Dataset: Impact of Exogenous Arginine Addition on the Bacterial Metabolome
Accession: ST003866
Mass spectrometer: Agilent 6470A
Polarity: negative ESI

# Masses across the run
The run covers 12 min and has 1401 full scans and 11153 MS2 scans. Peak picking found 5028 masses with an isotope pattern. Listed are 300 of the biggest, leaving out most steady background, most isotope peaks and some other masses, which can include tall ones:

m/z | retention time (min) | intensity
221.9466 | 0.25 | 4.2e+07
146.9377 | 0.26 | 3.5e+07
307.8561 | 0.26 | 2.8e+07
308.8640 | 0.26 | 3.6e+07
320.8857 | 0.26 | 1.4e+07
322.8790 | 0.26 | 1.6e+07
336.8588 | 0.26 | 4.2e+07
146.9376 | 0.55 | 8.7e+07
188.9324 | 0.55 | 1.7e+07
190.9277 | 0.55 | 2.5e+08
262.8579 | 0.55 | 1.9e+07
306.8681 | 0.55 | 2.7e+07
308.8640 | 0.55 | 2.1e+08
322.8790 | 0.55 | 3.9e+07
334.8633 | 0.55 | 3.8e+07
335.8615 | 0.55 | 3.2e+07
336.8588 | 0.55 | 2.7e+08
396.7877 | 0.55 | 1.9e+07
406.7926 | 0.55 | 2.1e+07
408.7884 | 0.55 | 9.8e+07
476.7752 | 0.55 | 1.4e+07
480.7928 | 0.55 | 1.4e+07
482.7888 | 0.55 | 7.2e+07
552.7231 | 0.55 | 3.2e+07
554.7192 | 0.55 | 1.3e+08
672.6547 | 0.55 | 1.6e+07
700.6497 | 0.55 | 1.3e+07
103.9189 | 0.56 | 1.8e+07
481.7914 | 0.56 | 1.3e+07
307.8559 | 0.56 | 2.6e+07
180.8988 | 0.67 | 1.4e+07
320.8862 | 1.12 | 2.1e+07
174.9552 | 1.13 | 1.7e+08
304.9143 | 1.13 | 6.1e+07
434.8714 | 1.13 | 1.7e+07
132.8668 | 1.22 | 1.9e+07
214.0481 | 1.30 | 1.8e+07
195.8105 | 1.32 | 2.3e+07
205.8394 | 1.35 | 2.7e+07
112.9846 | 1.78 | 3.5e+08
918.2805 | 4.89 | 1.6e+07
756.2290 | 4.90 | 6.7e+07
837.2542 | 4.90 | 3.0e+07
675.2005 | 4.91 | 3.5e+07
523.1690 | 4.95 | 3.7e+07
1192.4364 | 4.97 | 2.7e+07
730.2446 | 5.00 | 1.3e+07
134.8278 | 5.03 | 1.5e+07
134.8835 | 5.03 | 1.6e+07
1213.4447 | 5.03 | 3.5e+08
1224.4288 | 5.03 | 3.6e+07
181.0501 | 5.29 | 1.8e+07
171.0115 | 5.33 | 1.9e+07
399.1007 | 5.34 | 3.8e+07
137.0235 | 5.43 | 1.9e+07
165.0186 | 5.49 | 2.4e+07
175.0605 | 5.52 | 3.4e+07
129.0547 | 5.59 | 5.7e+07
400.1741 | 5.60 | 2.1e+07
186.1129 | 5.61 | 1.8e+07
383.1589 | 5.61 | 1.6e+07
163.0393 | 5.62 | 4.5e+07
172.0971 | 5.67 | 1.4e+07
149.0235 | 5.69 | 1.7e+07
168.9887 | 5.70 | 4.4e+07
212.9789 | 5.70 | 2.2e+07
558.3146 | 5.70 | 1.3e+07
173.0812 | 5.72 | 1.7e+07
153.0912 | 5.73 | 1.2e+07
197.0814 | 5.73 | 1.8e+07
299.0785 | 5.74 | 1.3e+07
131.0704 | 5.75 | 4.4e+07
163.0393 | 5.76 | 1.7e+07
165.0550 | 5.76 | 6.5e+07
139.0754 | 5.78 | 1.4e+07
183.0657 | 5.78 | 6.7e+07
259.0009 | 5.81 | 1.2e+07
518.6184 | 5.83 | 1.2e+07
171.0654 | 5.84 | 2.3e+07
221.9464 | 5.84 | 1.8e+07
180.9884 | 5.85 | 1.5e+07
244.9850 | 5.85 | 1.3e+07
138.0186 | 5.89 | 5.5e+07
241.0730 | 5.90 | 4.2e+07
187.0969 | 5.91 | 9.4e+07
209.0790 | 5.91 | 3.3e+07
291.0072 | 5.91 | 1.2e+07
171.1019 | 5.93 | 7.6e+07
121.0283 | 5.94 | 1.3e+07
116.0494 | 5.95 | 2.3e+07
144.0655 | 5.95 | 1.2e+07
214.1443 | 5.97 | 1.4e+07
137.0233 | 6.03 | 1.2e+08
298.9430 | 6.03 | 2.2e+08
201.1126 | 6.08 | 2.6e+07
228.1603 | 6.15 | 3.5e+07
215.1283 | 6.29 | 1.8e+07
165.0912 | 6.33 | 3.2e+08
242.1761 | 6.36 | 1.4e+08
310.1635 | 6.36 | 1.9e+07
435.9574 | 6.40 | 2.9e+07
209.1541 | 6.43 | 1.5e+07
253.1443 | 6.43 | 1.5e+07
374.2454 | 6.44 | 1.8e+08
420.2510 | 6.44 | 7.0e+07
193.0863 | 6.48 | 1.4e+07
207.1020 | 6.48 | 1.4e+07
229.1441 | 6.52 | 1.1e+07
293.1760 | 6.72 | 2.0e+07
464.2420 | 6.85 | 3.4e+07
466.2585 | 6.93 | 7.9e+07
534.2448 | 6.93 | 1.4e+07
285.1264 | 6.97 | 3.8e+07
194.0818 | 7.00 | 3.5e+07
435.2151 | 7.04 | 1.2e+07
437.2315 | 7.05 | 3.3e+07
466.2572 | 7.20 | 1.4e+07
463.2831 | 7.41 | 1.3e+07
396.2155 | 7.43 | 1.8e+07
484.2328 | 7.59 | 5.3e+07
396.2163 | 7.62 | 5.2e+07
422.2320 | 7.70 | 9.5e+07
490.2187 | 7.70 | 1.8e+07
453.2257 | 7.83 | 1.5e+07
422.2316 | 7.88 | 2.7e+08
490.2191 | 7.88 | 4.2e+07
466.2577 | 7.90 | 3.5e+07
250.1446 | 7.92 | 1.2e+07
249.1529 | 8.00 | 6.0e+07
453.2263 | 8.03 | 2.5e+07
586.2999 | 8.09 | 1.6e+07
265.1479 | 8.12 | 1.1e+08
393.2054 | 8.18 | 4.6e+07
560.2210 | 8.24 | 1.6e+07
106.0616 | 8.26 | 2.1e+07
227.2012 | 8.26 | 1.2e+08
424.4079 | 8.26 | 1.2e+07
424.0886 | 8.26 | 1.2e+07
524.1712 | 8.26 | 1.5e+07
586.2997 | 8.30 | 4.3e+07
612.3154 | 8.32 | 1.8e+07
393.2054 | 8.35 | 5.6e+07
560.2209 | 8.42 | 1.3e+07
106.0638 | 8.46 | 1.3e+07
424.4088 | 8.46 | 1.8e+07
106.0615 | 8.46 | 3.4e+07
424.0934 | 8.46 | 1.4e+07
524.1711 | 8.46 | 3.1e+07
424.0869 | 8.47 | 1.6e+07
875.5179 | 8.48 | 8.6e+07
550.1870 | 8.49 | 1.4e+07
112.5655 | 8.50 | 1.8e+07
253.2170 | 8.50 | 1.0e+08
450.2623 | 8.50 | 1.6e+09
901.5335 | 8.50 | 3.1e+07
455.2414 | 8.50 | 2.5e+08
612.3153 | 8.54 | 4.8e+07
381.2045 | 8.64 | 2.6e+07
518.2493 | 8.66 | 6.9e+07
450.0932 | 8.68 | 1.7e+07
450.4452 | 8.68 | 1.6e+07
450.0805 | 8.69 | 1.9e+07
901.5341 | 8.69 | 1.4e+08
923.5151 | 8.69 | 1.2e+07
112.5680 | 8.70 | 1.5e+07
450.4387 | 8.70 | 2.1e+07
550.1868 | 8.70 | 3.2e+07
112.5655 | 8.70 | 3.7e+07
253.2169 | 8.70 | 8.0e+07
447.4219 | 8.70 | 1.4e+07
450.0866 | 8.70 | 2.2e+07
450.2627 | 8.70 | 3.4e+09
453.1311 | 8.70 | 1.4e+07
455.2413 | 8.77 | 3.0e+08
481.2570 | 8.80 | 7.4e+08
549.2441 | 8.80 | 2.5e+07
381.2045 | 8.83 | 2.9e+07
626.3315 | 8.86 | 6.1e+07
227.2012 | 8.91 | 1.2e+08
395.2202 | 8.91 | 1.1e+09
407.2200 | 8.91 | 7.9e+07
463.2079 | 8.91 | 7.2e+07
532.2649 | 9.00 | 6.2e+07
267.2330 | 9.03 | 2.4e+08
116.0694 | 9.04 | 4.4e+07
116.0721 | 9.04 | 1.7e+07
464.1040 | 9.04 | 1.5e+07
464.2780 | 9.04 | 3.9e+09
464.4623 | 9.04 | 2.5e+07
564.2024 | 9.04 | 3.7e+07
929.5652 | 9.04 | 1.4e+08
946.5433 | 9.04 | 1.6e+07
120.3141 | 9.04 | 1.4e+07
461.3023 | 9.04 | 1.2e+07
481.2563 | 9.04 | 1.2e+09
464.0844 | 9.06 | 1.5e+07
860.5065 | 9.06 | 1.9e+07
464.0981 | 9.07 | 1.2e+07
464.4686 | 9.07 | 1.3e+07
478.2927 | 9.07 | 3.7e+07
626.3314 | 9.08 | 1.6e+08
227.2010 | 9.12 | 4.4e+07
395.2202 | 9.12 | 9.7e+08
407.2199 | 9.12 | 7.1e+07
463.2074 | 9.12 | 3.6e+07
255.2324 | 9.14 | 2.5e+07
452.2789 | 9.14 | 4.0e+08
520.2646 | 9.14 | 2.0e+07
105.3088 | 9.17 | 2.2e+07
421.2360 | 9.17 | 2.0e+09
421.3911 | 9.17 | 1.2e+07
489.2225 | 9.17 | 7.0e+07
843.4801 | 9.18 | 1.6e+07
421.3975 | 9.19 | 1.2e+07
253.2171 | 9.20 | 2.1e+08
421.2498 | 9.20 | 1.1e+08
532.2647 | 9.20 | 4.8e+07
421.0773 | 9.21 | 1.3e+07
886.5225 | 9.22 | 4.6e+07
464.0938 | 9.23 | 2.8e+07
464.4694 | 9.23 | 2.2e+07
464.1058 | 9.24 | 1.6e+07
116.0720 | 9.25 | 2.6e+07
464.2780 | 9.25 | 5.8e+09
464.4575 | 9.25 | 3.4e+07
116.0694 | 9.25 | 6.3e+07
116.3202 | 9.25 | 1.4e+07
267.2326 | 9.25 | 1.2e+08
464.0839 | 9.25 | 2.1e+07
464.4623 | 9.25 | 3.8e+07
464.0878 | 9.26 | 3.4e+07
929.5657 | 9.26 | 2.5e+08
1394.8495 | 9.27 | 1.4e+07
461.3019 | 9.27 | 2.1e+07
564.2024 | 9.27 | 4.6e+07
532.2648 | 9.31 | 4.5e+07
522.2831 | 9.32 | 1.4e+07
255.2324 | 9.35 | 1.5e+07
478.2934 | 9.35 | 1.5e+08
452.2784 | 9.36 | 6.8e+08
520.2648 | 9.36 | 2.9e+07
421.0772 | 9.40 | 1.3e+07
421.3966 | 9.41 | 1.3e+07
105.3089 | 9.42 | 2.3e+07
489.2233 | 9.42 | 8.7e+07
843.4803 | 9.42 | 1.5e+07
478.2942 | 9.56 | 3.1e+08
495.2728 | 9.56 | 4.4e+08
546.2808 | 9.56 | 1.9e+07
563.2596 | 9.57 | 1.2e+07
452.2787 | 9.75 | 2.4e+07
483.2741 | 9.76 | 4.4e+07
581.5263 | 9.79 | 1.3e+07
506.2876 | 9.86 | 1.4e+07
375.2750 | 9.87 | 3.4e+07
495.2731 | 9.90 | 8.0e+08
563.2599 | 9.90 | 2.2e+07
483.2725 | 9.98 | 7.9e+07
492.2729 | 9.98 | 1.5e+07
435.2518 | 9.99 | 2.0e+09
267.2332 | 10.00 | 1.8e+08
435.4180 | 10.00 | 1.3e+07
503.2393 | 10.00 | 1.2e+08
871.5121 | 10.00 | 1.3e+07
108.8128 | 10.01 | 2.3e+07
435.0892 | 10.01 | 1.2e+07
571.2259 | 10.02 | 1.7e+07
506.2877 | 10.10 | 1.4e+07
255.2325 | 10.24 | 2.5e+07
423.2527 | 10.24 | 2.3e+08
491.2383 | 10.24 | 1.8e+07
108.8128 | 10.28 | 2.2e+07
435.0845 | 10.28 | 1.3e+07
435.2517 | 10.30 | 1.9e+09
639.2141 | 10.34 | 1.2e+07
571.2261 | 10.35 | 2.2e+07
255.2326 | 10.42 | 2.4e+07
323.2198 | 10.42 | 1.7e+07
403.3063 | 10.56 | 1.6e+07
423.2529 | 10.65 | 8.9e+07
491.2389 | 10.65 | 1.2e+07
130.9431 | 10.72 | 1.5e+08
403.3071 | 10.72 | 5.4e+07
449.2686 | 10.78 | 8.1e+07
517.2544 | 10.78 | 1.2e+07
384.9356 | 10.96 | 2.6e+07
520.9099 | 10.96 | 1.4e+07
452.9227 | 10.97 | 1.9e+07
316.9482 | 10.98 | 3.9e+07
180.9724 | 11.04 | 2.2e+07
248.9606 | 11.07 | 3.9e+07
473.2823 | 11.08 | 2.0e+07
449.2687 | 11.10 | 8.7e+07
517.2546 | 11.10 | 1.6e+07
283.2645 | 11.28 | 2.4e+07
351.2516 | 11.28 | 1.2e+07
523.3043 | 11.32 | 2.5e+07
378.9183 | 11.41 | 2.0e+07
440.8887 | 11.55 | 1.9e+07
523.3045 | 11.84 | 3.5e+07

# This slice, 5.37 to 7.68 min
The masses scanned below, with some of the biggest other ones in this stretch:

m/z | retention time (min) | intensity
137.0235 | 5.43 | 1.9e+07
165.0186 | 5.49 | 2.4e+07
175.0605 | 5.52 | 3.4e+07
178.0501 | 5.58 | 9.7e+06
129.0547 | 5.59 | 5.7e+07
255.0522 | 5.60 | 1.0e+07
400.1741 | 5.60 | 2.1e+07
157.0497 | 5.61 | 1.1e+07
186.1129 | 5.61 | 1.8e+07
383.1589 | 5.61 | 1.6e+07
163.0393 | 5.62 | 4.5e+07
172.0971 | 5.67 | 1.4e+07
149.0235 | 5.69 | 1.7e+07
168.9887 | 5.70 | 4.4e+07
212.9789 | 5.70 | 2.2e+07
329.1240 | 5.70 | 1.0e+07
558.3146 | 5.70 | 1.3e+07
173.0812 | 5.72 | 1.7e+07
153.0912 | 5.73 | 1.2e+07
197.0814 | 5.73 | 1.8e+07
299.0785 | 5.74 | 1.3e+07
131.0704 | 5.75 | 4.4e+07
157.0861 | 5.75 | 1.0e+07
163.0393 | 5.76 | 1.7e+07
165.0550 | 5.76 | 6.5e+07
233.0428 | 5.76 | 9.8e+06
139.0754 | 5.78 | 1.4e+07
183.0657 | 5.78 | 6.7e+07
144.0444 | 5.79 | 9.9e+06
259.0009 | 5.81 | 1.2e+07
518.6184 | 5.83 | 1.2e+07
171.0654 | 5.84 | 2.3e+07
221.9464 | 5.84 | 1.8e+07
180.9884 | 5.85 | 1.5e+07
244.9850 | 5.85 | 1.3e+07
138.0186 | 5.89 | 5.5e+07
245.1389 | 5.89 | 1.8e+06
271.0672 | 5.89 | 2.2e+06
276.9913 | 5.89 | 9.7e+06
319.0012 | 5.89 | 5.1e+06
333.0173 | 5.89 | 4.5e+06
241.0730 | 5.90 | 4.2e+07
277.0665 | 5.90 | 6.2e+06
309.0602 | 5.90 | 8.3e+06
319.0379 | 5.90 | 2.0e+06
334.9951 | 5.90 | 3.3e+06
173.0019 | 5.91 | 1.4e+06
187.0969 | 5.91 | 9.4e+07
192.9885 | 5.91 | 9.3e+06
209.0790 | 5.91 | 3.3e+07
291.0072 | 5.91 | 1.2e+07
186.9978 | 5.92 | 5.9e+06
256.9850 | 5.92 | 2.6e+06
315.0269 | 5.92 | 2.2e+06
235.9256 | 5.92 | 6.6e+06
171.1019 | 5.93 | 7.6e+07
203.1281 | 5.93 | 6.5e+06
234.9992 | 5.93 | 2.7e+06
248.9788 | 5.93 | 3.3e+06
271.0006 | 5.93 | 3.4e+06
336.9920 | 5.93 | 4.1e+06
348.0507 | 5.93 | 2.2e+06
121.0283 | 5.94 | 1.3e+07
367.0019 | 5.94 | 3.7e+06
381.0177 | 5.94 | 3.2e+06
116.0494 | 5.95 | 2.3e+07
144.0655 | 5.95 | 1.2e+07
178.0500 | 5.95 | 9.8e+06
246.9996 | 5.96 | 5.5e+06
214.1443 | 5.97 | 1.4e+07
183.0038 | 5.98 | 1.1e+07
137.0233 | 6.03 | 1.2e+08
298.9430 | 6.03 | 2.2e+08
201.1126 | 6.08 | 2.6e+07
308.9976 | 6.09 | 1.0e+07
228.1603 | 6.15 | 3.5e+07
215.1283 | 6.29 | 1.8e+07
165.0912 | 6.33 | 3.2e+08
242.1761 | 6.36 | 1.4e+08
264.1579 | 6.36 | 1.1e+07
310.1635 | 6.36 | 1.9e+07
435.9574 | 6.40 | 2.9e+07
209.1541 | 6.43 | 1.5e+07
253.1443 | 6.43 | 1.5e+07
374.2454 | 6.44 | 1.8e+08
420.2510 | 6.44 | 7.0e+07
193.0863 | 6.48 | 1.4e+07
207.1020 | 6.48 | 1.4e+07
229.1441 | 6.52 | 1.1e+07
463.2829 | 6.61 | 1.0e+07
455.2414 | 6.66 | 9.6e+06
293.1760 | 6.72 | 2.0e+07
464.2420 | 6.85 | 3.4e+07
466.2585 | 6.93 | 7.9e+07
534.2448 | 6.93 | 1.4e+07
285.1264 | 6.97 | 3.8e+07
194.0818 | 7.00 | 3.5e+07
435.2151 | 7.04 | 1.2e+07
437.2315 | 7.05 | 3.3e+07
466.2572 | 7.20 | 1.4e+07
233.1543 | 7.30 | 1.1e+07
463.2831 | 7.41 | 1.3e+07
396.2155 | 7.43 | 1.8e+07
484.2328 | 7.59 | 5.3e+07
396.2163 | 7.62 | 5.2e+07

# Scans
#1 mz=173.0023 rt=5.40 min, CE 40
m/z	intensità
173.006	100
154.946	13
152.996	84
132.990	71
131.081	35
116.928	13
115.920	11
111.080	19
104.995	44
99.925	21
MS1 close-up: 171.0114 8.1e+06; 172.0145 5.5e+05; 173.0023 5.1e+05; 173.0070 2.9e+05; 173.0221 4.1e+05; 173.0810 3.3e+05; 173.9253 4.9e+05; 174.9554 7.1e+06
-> Losses from the precursor: HF to 152.996. No confident formula. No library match. The spectrum may be mixed.

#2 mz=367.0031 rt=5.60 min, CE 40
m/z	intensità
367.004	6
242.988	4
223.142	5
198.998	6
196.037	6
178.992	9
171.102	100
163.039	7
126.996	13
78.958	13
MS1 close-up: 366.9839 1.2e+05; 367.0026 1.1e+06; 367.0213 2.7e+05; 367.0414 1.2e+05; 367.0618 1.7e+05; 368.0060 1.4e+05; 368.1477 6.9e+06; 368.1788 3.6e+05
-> Tentative formulas, best first: C9H13N4O6P2S-, score 0.09. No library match.

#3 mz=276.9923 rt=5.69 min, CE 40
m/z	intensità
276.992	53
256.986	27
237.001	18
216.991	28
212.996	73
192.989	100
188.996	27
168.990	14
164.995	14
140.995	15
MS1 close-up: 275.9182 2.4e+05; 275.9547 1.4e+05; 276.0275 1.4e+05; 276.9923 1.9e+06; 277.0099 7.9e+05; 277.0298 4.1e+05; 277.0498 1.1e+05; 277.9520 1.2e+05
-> Best ion formula, uncertain: C11H5F4O2S-.
Peak assignments: 256.986 C11H4F3O2S- | 276.992 precursor

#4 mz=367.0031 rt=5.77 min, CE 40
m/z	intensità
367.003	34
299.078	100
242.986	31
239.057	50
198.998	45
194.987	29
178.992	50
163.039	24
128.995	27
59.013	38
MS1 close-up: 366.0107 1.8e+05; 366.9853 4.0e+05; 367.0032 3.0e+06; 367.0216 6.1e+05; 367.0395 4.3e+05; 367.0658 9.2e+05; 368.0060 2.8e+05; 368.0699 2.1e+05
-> No confident formula. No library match.

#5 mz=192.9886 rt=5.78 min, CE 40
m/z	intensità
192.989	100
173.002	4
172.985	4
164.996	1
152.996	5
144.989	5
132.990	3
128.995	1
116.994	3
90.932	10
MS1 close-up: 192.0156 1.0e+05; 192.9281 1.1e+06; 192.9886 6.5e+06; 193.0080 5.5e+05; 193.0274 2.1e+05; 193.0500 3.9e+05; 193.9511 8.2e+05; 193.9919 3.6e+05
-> The ion is C5F7-. This ion alone may not settle the call.

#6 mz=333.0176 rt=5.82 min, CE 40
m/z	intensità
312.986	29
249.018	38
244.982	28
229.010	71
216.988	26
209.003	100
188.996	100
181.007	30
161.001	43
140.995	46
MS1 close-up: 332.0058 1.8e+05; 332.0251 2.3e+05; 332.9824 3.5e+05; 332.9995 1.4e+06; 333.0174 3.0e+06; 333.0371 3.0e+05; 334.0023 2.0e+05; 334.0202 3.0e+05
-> Reads as cobalt adduct ion (CoC7H18N2O7S-).

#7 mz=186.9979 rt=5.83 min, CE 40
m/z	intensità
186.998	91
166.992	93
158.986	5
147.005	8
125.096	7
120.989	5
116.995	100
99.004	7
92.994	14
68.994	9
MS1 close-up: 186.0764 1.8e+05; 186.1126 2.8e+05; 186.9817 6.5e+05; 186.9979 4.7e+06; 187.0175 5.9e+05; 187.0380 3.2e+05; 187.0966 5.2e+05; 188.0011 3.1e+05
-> Best ion formula, uncertain: C6HF6-.
Peak assignments: 68.994 CF3- | 92.994 C3F3- | 99.004 C5HF2- | 116.995 C5F3- | 166.992 C6F5- | 186.998 precursor

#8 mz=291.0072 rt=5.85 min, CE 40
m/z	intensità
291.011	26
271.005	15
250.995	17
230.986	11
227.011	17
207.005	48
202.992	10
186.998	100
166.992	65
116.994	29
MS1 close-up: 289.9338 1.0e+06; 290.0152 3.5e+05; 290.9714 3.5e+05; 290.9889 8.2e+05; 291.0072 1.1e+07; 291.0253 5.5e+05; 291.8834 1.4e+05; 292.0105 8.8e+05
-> Best ion formula, uncertain: C7H6F6NaO4-. This ion alone may not settle the call.
Peak assignments: 207.005 C6H4F4NaO2- | 227.011 C6H5F5NaO2- | 230.986 C5H2F6NaO2-

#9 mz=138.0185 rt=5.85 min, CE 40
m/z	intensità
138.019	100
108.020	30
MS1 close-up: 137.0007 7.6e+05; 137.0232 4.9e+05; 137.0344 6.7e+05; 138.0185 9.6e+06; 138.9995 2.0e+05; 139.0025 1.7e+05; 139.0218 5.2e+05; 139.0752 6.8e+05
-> Likely formula C6H5NO3 ([M-H]-, ion C6H4NO3-).

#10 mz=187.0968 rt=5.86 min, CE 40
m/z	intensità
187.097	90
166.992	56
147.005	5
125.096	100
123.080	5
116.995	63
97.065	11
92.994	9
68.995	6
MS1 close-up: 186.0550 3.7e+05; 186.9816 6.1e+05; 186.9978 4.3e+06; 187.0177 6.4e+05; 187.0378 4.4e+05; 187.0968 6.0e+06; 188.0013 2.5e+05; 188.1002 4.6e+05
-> Likely formula C9H16O4 ([M-H]-, ion C9H15O4-). The spectrum may be mixed.

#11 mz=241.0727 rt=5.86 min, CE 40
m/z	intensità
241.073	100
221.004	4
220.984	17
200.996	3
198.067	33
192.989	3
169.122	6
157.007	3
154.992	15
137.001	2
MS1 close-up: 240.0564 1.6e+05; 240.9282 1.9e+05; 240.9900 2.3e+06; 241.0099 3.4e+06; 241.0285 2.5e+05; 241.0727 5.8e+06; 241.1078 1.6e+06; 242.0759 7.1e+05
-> Tentatively lumichrome, Cc1cc2nc3[nH]c(=O)[nH]c(=O)c3nc2cc1C or a related isomer (C12H10N4O2, [M-H]-). The spectrum may be mixed.

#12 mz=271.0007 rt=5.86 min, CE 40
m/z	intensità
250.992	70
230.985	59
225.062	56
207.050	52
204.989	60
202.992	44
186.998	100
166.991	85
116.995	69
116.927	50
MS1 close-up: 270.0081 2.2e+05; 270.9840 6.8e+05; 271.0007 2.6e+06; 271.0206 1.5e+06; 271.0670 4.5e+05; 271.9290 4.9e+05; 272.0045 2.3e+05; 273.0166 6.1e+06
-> Losses from the precursor: HF to 250.992. No confident formula. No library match. The spectrum may be mixed.

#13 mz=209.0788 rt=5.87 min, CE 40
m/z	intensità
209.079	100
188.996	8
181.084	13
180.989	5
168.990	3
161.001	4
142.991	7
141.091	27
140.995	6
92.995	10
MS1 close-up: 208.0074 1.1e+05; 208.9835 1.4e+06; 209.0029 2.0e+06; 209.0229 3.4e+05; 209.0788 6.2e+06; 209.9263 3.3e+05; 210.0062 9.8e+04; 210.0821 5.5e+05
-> Comes out with scan 10, and the two masses fit one molecule, C9H16O4, as [M-H]- there and [M+Na-2H]- here. So this ion is probably C9H14NaO4-.
Peak assignments: 92.995 C3H2NaO2- | 141.091 C8H13O2- | 181.084 C8H14NaO3- | 209.079 precursor

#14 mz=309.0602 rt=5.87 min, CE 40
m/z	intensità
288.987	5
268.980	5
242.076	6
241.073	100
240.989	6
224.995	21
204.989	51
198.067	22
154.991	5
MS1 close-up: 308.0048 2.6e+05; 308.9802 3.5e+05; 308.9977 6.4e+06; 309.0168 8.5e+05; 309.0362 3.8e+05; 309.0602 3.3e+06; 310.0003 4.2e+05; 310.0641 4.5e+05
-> Elutes with scan 11, and the two masses fit one molecule, C12H10N4O2, as [M-H]- there and [M-H+HCOONa]- here. Tentatively lumichrome, Cc1cc2nc3[nH]c(=O)[nH]c(=O)c3nc2cc1C or a related isomer (C12H10N4O2, [M-H+HCOONa]-). This ion alone may not settle the call. The spectrum may be mixed.
Peak assignments: 198.067 C11H8N3O- | 241.073 C12H9N4O2-

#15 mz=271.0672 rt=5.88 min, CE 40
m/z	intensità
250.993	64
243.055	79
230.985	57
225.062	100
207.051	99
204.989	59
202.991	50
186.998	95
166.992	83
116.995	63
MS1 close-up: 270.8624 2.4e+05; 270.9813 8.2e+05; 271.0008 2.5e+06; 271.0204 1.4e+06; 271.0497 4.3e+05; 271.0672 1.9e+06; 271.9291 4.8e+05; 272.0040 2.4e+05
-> Losses from the precursor: CH2O2 to 225.062, CH2O2 + H2O to 207.051. Tentative formulas, best first: C9H11N4O6-, score 0.19. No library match. The spectrum may be mixed.

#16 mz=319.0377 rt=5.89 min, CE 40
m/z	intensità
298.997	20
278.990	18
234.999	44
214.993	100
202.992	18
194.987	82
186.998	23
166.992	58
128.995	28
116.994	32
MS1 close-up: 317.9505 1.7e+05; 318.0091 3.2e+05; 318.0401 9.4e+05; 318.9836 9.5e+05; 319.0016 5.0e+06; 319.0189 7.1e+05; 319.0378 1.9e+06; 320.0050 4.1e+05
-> Tentative formulas, best first: C12H16O6PS-, score 0.16. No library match. The spectrum may be mixed.

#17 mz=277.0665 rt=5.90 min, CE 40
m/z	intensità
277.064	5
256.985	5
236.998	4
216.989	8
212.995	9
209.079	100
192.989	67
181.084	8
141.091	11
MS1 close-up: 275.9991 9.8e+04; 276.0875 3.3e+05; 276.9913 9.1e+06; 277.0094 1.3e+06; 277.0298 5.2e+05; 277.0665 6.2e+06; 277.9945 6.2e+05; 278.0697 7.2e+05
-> Tentative formulas, best first: C11H18O4PS-, score 0.16. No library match. The spectrum may be mixed.

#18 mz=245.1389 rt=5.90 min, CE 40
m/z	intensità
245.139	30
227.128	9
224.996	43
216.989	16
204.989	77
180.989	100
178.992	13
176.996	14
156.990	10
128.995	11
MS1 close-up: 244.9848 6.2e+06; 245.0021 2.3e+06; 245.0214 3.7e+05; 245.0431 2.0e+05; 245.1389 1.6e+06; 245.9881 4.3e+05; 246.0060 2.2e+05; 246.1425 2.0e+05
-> Best ion formula, uncertain: C12H21O5-. Some main peaks are unassigned, so the spectrum may be mixed. The spectrum may be mixed.

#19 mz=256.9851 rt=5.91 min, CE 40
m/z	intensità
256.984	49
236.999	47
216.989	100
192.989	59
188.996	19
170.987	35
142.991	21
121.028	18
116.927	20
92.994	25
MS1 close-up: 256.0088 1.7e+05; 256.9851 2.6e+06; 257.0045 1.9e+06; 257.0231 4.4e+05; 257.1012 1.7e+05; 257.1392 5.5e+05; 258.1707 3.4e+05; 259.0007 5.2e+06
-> No confident formula. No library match. The spectrum may be mixed.

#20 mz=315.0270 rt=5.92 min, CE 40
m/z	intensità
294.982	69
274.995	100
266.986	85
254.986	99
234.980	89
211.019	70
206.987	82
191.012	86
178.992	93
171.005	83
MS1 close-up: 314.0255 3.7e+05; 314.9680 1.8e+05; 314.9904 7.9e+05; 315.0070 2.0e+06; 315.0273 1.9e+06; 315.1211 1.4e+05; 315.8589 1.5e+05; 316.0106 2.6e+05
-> Tentative formulas, best first: C11H11N2O7S-, score 0.22. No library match. The spectrum may be mixed.

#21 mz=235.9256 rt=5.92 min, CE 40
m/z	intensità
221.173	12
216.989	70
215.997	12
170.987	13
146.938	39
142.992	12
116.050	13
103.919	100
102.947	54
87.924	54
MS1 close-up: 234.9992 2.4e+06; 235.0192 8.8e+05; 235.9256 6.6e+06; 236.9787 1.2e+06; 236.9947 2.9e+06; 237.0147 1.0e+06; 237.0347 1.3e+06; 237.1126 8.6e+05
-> Likely inorganic or metal-containing ion.

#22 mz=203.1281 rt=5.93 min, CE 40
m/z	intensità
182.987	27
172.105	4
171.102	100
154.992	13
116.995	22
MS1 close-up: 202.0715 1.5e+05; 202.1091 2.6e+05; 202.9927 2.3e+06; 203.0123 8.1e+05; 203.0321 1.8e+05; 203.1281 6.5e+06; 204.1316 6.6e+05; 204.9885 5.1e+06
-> Likely formula C10H20O4 ([M-H]-, ion C10H19O4-).
Peak assignments: 171.102 C9H15O3-

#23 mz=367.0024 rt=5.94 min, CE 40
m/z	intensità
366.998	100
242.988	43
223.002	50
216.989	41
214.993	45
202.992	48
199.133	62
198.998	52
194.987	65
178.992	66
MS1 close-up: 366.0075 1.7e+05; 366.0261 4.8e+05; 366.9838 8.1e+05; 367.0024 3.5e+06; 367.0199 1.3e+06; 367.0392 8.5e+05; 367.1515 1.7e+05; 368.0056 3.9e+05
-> No confident formula. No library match.

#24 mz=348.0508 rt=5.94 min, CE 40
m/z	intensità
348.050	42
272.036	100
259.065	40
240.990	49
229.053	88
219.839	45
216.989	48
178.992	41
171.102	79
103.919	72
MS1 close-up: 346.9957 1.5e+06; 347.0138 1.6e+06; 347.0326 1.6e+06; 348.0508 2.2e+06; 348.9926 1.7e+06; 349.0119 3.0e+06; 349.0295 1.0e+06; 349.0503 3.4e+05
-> Tentative formulas, best first: C11H14N3O8S-, score 0.34. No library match.

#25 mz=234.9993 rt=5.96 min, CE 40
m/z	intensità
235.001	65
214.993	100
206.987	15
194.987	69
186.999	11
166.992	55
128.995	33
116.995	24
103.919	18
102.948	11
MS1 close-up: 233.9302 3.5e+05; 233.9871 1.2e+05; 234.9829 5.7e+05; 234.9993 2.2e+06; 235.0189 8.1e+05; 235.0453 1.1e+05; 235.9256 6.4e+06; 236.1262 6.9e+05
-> Best ion formula, uncertain: C7H2F7O-. This ion alone may not settle the call.
Peak assignments: 116.995 C5F3- | 214.993 C7HF6O- | 235.001 precursor

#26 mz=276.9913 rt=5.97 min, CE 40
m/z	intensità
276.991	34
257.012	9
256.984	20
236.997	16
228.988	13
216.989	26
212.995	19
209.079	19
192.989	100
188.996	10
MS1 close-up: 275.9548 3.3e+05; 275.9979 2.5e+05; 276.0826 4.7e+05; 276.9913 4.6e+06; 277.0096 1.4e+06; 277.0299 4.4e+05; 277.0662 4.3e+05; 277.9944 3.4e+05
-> Losses from the precursor: HF to 256.984, CH4S to 228.988. No confident formula. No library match.

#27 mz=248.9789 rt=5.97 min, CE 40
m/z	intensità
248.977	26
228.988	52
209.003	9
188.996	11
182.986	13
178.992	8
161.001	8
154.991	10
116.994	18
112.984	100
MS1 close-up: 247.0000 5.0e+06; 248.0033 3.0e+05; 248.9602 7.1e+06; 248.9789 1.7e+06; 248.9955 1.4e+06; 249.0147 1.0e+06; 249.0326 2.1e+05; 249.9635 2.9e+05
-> Best ion formula, uncertain: C7F7O2-. The spectrum may be mixed.
Peak assignments: 112.984 C2F3O2- | 116.994 C5F3- | 154.991 C5F5- | 178.992 C7F5- | 182.986 C6F5O- | 248.977 precursor

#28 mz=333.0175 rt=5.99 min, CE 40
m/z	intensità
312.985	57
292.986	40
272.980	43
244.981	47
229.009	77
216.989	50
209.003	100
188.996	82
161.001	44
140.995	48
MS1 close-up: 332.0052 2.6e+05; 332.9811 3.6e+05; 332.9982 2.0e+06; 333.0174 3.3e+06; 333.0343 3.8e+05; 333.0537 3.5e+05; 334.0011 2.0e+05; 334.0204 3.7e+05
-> Reads as cobalt adduct ion (CoC7H18N2O7S-). The spectrum may be mixed.

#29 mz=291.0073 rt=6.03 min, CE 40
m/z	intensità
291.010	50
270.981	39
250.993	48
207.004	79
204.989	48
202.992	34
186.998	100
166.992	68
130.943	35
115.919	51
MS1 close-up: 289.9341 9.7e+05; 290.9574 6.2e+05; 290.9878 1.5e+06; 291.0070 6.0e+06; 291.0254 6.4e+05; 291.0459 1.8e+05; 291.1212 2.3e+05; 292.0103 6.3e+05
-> Best ion formula, uncertain: C7H6F6NaO4-. This ion alone may not settle the call.
Peak assignments: 207.004 C6H4F4NaO2-

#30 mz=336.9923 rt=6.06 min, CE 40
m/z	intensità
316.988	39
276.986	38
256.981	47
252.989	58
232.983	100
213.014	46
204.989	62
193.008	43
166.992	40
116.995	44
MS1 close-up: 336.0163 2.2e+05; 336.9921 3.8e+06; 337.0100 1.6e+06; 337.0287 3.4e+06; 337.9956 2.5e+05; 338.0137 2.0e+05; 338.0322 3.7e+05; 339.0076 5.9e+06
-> Losses from the precursor: HF to 316.988. No confident formula. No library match. The spectrum may be mixed.

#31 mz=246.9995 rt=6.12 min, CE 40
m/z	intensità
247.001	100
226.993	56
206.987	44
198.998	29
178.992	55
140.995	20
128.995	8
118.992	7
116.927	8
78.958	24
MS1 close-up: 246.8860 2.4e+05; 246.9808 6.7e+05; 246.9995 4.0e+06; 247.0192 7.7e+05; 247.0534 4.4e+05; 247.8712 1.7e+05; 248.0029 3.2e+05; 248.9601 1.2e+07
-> Likely formula C8H3F7O ([M-H]-, ion C8H2F7O-).
Peak assignments: 226.993 C8HF6O- | 247.001 precursor
Ranked candidates for C8H3F7O [M-H]-: 4-fluoro-3,5-bis(trifluoromethyl)phenol, Oc1cc(C(F)(F)F)c(F)c(C(F)(F)F)c1, p=0.10 | 2-fluoro-3,5-bis(trifluoromethyl)phenol, Oc1cc(C(F)(F)F)cc(C(F)(F)F)c1F, p=0.08 | 3-fluoro-4,5-bis(trifluoromethyl)phenol, Oc1cc(F)c(C(F)(F)F)c(C(F)(F)F)c1, p=0.07 | 2-fluoro-3,4-bis(trifluoromethyl)phenol, Oc1ccc(C(F)(F)F)c(C(F)(F)F)c1F, p=0.04 | 3-fluoro-2,5-bis(trifluoromethyl)phenol, Oc1cc(C(F)(F)F)cc(F)c1C(F)(F)F, p=0.04 | not listed, p=0.67

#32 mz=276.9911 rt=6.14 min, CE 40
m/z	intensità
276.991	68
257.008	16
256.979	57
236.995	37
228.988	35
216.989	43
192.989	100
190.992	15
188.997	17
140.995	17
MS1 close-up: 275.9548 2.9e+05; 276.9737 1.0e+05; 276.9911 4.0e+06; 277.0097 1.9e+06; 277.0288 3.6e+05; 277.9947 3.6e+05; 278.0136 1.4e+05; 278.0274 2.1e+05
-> Losses from the precursor: CH4S to 228.988, C3H2O3 to 190.992. No confident formula. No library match.

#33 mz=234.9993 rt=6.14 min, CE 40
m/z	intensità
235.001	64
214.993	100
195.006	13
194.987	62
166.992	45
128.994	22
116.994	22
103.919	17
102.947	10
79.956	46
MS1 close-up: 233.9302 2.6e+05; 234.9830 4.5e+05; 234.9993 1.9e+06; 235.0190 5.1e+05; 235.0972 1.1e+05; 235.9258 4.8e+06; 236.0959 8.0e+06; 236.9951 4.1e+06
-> Losses from the precursor: HF to 214.993. No confident formula. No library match.

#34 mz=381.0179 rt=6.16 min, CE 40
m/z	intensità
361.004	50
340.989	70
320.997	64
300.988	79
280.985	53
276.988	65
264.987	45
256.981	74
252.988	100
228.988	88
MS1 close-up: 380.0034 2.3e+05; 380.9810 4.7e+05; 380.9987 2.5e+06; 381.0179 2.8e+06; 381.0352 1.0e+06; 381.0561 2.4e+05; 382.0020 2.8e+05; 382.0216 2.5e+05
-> Losses from the precursor: C2H4O2 to 320.997. Tentative formulas, best first: C17H14ClO6S-, score 0.10. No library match. The spectrum may be mixed.

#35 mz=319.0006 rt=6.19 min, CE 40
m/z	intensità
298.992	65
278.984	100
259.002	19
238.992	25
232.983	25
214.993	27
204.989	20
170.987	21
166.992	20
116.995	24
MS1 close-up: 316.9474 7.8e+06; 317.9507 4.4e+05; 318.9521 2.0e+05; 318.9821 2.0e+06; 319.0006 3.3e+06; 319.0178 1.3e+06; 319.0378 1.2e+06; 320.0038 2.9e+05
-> Losses from the precursor: HF to 298.992. No confident formula. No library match. The spectrum may be mixed.

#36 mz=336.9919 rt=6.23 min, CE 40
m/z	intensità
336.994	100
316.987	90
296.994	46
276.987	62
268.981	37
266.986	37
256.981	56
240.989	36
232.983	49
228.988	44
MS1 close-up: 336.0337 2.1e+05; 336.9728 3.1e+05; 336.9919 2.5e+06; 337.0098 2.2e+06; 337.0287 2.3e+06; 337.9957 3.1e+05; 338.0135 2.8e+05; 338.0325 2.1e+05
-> Losses from the precursor: HF to 316.987. No confident formula. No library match. The spectrum may be mixed.

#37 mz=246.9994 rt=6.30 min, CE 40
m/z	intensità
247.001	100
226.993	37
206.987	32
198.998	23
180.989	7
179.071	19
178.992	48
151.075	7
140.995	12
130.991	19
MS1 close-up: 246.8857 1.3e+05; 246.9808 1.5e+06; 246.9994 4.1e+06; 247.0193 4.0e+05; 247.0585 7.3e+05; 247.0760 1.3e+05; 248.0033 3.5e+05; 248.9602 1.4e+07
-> The ion is C8H2F7O-.
Peak assignments: 180.989 C4F7- | 226.993 C8HF6O- | 247.001 precursor

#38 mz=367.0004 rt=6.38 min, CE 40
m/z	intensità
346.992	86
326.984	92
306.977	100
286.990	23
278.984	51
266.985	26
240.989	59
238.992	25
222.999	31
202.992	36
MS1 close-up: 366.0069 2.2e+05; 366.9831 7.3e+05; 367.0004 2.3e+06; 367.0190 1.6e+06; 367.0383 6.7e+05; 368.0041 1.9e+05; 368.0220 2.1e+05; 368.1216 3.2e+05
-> Losses from the precursor: HF to 346.992, C2H4O2 to 306.977. No confident formula. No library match. The spectrum may be mixed.

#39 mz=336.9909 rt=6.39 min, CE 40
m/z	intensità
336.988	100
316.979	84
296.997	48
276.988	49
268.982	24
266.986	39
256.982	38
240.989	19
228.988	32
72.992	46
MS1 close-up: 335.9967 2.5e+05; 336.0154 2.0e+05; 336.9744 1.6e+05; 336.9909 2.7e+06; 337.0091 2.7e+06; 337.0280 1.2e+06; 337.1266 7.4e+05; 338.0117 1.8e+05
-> No confident formula. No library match. The spectrum may be mixed.

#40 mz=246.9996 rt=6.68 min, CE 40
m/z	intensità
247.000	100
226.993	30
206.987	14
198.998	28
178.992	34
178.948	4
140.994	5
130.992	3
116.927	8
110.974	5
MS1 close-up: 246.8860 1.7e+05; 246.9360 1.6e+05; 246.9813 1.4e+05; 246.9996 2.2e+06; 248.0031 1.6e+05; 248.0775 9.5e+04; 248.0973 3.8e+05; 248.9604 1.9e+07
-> Best ion formula, uncertain: C8H2F7O-.
Peak assignments: 226.993 C8HF6O- | 247.000 precursor

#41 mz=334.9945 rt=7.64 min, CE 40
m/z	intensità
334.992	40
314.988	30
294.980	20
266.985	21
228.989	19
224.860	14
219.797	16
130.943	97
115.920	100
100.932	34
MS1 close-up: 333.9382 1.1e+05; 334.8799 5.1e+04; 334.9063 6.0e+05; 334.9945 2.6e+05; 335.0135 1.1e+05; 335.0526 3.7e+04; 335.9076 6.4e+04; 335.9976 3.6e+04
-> Likely inorganic or metal-containing ion. The spectrum may be mixed.

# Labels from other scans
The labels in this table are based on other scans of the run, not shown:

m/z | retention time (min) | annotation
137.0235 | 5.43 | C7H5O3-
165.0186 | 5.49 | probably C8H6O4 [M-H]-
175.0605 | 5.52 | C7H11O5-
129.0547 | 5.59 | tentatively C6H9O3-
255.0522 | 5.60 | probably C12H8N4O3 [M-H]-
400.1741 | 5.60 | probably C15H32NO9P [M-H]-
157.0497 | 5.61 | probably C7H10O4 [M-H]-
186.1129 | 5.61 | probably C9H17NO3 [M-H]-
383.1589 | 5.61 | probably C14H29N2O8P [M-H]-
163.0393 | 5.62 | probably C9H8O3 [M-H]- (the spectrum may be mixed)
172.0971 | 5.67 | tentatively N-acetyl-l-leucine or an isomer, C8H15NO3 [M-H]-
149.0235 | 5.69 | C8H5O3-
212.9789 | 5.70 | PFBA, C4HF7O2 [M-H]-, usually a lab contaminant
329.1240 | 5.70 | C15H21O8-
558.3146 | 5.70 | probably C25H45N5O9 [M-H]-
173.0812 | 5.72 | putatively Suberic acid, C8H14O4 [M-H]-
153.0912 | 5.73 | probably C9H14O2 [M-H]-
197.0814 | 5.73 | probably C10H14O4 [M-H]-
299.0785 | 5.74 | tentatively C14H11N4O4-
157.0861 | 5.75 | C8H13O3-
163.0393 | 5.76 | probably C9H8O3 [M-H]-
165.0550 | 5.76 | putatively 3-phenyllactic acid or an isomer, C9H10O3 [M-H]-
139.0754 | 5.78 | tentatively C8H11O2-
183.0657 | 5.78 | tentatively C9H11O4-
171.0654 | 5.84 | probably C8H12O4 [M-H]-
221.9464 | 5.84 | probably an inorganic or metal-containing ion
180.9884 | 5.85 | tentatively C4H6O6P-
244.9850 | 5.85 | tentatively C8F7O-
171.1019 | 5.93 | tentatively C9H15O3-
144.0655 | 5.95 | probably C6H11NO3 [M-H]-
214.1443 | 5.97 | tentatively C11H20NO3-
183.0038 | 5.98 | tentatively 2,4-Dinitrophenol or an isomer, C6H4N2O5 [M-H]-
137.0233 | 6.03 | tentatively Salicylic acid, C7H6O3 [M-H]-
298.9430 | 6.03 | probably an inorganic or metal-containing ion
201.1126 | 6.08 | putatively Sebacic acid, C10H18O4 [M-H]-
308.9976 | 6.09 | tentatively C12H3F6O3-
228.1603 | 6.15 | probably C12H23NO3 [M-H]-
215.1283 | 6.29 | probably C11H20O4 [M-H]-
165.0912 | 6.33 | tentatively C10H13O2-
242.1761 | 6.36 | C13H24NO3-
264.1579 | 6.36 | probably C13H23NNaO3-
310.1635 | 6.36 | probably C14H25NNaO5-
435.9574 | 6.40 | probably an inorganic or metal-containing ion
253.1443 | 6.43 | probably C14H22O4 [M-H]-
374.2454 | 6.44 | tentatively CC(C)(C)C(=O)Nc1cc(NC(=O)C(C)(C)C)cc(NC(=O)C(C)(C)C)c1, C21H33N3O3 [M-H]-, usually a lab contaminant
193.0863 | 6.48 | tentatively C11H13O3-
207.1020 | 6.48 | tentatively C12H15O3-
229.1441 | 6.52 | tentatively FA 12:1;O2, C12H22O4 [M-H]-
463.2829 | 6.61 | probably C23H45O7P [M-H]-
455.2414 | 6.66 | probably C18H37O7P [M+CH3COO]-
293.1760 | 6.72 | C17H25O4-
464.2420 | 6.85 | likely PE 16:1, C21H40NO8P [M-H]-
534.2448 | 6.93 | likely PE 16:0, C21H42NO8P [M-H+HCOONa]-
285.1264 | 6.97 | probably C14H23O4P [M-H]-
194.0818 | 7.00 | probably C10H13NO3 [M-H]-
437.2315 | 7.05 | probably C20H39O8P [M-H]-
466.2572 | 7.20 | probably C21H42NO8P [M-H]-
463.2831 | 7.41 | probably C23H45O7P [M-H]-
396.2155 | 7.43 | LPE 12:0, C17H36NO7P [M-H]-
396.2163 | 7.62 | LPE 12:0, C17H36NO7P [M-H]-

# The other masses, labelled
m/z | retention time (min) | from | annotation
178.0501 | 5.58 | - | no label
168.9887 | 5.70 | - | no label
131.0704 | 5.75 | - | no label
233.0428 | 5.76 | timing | probably [M-H+HCOONa]- of the molecule that gives 165.0550 (putatively 3-phenyllactic acid or an isomer)
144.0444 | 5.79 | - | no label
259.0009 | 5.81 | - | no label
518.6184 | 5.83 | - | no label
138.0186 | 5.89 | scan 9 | probably C6H5NO3 [M-H]-
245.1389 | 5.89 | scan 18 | tentatively C12H21O5- (the spectrum may be mixed)
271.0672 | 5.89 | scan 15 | no label
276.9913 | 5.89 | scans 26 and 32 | no label
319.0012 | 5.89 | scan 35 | no label
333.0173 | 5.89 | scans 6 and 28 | probably a cobalt adduct ion
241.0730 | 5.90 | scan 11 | tentatively lumichrome or an isomer, C12H10N4O2 [M-H]- (the spectrum may be mixed)
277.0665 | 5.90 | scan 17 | no label
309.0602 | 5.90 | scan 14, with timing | probably [M-H+HCOONa]- of the molecule that gives 241.0730 (tentatively lumichrome or an isomer)
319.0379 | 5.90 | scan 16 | no label
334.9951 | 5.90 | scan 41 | probably an inorganic or metal-containing ion
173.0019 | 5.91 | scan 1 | no label
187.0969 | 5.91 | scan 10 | probably C9H16O4 [M-H]- (the spectrum may be mixed)
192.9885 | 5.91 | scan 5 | probably C5F7-
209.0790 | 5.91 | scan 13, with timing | probably [M+Na-2H]- of the molecule that gives 187.0969 (C9H16O4)
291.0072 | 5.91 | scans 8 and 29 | tentatively C7H6F6NaO4-
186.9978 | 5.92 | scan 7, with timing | C6HF6-, probably an in-source fragment of the molecule that gives 291.0072 (tentatively C7H6F6NaO4-)
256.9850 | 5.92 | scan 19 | no label
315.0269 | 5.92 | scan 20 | no label
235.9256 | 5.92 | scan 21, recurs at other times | probably an inorganic or metal-containing ion (perhaps background, or a peak's tail)
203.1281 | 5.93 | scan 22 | probably C10H20O4 [M-H]-
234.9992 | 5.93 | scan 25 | tentatively C7H2F7O-
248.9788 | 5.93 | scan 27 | tentatively C7F7O2- (the spectrum may be mixed)
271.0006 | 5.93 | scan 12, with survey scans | probably an isotope peak of 269.0016
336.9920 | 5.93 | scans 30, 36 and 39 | no label
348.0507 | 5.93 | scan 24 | no label
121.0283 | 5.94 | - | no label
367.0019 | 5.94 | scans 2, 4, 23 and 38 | no label
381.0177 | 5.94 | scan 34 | no label
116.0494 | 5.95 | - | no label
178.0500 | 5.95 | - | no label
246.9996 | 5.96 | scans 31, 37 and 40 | probably C8H3F7O [M-H]-
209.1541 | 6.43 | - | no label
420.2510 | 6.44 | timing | probably [M+HCOO]- of the molecule that gives 374.2454 (C21H33N3O3), usually a lab contaminant
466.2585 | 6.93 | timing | probably [M-H]- of the molecule that gives 534.2448 (likely PE 16:0)
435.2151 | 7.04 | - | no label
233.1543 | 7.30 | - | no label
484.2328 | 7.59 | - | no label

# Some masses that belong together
- At 5.76 min, 2 masses probably come from one molecule, putatively 3-phenyllactic acid or an isomer (C9H10O3): 165.0550 [M-H]- and 233.0428 [M-H+HCOONa]-.
- At 5.90 min, 2 masses probably come from one molecule, tentatively lumichrome or an isomer (C12H10N4O2): 241.0730 [M-H]- and 309.0602 [M-H+HCOONa]-.
- At 5.91 min, 2 masses probably come from one molecule, C9H16O4: 187.0969 [M-H]- and 209.0790 [M+Na-2H]-.
- At 6.44 min, 2 masses probably come from one molecule, tentatively CC(C)(C)C(=O)Nc1cc(NC(=O)C(C)(C)C)cc(NC(=O)C(C)(C)C)c1 (C21H33N3O3), usually a lab contaminant: 374.2454 [M-H]- and 420.2510 [M+HCOO]-.
- At 6.93 min, 2 masses probably come from one molecule, likely PE 16:0 (C21H42NO8P): 534.2448 [M-H+HCOONa]- and 466.2585 [M-H]-.